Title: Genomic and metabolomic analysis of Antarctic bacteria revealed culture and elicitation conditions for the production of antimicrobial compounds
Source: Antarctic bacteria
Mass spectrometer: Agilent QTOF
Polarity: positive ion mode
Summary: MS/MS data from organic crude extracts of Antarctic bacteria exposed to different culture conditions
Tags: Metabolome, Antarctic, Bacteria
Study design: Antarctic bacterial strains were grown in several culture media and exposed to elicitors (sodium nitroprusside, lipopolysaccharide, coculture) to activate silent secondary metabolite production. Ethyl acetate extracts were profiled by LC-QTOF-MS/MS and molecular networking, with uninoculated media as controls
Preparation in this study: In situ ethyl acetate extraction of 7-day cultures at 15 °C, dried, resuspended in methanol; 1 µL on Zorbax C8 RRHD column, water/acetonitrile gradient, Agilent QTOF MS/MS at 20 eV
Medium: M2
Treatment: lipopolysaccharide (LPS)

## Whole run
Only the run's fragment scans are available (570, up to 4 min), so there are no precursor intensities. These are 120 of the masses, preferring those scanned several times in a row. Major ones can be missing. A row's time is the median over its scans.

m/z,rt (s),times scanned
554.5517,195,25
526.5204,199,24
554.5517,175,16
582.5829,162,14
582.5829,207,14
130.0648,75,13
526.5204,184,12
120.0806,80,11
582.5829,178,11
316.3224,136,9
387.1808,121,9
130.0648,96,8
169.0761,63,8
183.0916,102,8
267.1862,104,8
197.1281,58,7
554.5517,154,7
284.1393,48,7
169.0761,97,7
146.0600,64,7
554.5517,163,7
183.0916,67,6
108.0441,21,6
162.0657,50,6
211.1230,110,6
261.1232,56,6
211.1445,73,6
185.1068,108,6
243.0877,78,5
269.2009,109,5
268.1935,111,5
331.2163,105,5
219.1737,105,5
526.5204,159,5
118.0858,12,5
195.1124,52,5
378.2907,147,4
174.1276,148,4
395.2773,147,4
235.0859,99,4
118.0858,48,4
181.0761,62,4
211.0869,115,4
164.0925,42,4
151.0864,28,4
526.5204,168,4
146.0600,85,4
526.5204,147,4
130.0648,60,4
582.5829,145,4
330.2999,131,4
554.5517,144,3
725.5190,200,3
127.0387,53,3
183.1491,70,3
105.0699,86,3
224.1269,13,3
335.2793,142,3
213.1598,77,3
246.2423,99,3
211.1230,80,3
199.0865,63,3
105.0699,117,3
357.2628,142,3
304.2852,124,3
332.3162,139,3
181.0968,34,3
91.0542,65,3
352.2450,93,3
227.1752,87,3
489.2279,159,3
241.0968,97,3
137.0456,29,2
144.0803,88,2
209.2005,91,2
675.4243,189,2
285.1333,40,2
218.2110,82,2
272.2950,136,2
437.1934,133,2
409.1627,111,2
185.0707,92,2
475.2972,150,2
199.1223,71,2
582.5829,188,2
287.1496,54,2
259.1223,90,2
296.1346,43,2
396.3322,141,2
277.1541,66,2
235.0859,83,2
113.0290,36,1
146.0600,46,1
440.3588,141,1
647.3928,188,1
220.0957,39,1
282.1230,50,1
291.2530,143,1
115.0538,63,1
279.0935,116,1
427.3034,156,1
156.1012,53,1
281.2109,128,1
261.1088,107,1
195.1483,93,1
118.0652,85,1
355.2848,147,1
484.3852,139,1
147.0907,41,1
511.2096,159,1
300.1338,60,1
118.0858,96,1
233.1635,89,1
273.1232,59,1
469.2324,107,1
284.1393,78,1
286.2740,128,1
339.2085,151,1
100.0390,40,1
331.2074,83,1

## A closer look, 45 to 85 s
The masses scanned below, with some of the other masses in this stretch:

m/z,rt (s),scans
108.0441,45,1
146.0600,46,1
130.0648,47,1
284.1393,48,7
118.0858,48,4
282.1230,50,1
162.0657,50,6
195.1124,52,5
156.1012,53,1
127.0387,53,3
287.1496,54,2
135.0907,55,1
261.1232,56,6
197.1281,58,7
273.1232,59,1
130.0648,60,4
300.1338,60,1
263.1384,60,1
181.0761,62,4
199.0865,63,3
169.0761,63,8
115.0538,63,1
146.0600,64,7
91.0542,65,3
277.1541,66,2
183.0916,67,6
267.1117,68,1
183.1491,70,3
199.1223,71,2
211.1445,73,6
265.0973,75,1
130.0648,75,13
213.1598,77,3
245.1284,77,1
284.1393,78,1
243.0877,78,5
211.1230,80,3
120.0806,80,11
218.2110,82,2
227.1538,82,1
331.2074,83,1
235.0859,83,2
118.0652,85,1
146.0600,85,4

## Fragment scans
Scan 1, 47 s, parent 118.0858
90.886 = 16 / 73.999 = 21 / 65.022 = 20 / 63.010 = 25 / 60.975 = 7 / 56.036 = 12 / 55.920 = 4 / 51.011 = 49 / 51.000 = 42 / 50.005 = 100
Best ion formula, uncertain: C5H12NO2+. Some main peaks are unassigned, so the spectrum may be mixed.

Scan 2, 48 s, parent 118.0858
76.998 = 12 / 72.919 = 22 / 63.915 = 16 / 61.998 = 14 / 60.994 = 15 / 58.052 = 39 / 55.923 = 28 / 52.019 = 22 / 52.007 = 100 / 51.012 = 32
Best ion formula, uncertain: C5H12NO2+. A better scan would help confirm this. Some main peaks are unassigned, so the spectrum may be mixed.

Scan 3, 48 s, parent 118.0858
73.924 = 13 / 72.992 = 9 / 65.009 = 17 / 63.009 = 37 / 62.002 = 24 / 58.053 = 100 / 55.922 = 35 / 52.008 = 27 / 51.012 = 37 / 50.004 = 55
Best ion formula, uncertain: C5H12NO2+. Some main peaks are unassigned, so the spectrum may be mixed.

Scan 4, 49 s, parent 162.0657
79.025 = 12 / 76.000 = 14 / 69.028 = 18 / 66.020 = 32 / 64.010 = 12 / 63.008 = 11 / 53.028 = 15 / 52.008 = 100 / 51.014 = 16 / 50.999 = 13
Best ion formula, uncertain: C8H8N3O+. A better scan would help confirm this. Some main peaks are unassigned, so the spectrum may be mixed.

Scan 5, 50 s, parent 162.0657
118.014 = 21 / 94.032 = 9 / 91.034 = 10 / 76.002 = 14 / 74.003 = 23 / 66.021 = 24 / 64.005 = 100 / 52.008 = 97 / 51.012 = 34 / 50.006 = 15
Ion C8H8N3O+, likely [M+H]+ of C8H7N3O; structure open. A better scan would help confirm this. (p = 0.82)

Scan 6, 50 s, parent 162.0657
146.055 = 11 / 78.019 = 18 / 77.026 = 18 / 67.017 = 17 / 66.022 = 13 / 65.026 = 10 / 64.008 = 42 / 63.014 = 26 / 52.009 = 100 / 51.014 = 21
Best ion formula, uncertain: C8H8N3O+. A better scan would help confirm this. Some main peaks are unassigned, so the spectrum may be mixed.

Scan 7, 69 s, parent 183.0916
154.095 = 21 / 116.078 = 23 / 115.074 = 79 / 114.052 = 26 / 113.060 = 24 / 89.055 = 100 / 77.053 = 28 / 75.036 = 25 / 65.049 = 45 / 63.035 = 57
Best ion formula, uncertain: C12H11N2+. A better scan would help confirm this. Some main peaks are unassigned, so the spectrum may be mixed.

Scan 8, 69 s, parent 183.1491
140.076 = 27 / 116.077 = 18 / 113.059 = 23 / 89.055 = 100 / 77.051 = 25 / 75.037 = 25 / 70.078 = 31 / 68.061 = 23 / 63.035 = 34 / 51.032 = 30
Best ion formula, uncertain: C10H19N2O+. A better scan would help confirm this. Some main peaks are unassigned, so the spectrum may be mixed.

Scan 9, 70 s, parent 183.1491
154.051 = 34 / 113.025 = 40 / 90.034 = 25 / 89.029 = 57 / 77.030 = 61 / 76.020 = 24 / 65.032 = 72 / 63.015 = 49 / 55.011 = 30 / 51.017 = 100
Best ion formula, uncertain: C10H19N2O+. A better scan would help confirm this. Some main peaks are unassigned, so the spectrum may be mixed.

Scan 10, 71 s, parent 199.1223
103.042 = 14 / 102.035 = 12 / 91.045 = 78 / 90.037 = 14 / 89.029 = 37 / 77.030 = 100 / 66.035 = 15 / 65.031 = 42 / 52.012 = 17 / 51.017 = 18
Ion formula C13H15N2+; adduct and structure open. A better scan would help confirm this. Some main peaks are unassigned, so the spectrum may be mixed.

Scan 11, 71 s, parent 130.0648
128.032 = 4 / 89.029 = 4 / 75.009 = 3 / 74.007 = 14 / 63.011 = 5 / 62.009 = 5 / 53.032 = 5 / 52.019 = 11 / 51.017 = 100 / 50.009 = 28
Best ion formula, uncertain: C9H8N+. Some main peaks are unassigned, so the spectrum may be mixed.

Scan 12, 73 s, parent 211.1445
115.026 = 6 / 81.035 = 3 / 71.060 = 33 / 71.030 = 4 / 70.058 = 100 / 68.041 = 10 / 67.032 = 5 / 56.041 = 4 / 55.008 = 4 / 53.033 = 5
Best ion formula, uncertain: C11H19N2O2+. A better scan would help confirm this. Some main peaks are unassigned, so the spectrum may be mixed.

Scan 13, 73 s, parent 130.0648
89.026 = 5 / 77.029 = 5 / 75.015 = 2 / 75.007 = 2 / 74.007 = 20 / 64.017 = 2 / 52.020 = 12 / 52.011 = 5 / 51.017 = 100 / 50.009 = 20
Best ion formula, uncertain: C9H8N+. Some main peaks are unassigned, so the spectrum may be mixed.

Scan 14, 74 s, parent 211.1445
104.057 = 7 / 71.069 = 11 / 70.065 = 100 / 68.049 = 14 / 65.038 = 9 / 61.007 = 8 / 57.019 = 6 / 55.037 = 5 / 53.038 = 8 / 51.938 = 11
Tentatively Cyclo(proline-leucine), CC(C)CC1NC(=O)C2CCCN2C1=O or a related isomer (C11H18N2O2, [M+H]+). (p = 0.50).
Peak formulas, by exact mass:
70.065: C4H8N+
68.049: C4H6N+
65.038: C5H5+
53.038: C4H5+

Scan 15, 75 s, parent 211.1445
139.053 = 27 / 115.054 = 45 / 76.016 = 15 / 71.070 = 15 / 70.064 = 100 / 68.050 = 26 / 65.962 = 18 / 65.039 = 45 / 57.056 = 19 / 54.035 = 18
Ion C11H19N2O2+, likely [M+H]+ of C11H18N2O2; structure open. A better scan would help confirm this. (p = 0.80).
Peak formulas, by exact mass:
115.054: C9H7+
70.064: C4H8N+
68.050: C4H6N+
65.039: C5H5+
54.035: C3H4N+

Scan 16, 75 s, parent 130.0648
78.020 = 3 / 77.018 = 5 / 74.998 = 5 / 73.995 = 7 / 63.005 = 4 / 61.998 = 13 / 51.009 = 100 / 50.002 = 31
Likely Quinoline, c1ccc2ncccc2c1 (C9H7N, [M+H]+). (p = 0.74).
Ranked candidates for C9H7N [M+H]+:
74% Quinoline, c1ccc2ncccc2c1
6% Isoquinoline, c1ccc2cnccc2c1
20% not listed
Peak formulas, by exact mass:
50.002: C3N+ loss of C6H8

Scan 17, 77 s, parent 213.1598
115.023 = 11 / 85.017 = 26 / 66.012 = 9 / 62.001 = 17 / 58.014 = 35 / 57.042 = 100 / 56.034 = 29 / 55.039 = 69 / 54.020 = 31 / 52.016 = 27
Best ion formula, uncertain: C11H21N2O2+. A better scan would help confirm this. Some main peaks are unassigned, so the spectrum may be mixed.

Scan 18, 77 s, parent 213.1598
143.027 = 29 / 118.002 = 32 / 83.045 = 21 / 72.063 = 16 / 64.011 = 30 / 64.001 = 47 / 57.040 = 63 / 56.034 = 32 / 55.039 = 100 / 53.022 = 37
Best ion formula, uncertain: C11H21N2O2+. A better scan would help confirm this. Some main peaks are unassigned, so the spectrum may be mixed.

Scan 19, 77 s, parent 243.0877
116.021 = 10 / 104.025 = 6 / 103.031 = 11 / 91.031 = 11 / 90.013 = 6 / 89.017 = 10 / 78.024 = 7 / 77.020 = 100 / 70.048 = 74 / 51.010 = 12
Ion formula C12H11N4O2+; adduct and structure open. A better scan would help confirm this. Some main peaks are unassigned, so the spectrum may be mixed.

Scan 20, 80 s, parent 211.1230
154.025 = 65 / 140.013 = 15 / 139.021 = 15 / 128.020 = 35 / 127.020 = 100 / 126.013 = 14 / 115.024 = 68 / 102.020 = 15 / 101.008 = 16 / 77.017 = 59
Ion formula C14H15N2+; adduct and structure open. A better scan would help confirm this. Some main peaks are unassigned, so the spectrum may be mixed.

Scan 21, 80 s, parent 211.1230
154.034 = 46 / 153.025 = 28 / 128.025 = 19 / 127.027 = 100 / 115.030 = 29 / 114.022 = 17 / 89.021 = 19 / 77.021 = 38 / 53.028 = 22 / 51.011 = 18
Ion formula C14H15N2+; adduct and structure open. A better scan would help confirm this. Some main peaks are unassigned, so the spectrum may be mixed.

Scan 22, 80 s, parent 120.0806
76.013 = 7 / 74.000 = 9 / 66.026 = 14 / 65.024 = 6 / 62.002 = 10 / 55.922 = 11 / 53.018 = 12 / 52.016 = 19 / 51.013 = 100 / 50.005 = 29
Ion formula C8H10N+; adduct and structure open. A better scan would help confirm this. Some main peaks are unassigned, so the spectrum may be mixed.

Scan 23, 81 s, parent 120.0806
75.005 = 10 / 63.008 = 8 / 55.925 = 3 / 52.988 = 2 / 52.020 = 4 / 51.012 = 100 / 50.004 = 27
Ion formula C8H10N+; adduct and structure open. A better scan would help confirm this. Some main peaks are unassigned, so the spectrum may be mixed.

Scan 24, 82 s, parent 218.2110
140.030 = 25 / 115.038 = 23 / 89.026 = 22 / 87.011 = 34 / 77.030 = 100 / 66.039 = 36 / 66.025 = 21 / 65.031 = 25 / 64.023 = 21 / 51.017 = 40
Best ion formula, uncertain: C12H28NO2+. A better scan would help confirm this. Some main peaks are unassigned, so the spectrum may be mixed.

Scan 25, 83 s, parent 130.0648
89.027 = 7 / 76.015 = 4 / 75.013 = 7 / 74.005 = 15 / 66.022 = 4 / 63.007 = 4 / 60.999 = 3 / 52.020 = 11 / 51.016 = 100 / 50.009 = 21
Best ion formula, uncertain: C9H8N+. Some main peaks are unassigned, so the spectrum may be mixed.

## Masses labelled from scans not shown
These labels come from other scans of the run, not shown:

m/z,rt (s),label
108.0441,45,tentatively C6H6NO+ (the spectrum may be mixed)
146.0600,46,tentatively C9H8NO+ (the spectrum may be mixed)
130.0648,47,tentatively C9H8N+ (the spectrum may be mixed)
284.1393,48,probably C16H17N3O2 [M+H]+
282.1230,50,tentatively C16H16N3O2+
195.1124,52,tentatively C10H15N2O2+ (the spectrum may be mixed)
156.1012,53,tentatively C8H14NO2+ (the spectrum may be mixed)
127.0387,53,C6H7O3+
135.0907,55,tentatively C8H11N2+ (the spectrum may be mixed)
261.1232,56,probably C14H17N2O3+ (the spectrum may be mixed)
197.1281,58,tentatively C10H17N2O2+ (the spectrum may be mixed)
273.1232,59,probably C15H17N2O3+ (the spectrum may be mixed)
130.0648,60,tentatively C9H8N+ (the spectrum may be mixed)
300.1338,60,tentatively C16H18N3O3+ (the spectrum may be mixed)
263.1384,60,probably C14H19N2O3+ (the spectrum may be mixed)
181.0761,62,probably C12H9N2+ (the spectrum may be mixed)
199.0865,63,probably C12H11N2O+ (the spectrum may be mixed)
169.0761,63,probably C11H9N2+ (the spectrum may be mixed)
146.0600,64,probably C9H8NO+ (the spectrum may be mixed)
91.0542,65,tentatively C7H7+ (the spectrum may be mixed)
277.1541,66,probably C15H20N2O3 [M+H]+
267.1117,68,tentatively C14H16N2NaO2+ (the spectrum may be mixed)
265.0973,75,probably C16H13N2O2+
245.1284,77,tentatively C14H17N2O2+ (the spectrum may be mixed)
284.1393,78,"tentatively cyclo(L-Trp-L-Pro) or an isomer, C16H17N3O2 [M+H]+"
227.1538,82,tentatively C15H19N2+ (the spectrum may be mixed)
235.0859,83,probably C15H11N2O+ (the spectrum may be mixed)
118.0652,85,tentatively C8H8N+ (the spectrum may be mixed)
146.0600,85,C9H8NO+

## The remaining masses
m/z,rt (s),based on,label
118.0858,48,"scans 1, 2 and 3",tentatively C5H12NO2+ (the spectrum may be mixed)
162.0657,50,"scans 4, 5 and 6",probably C8H7N3O [M+H]+
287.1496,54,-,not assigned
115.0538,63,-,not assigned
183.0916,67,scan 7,tentatively C12H11N2+ (the spectrum may be mixed)
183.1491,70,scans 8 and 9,tentatively C10H19N2O+ (the spectrum may be mixed)
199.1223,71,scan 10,probably C13H15N2+ (the spectrum may be mixed)
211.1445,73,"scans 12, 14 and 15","tentatively Cyclo(proline-leucine) or an isomer, C11H18N2O2 [M+H]+"
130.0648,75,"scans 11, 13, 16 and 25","likely Quinoline, C9H7N [M+H]+"
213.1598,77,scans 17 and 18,tentatively C11H21N2O2+ (the spectrum may be mixed)
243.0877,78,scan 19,probably C12H11N4O2+ (the spectrum may be mixed)
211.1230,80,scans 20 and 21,probably C14H15N2+ (the spectrum may be mixed)
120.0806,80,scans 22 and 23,probably C8H10N+ (the spectrum may be mixed)
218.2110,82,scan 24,tentatively C12H28NO2+ (the spectrum may be mixed)
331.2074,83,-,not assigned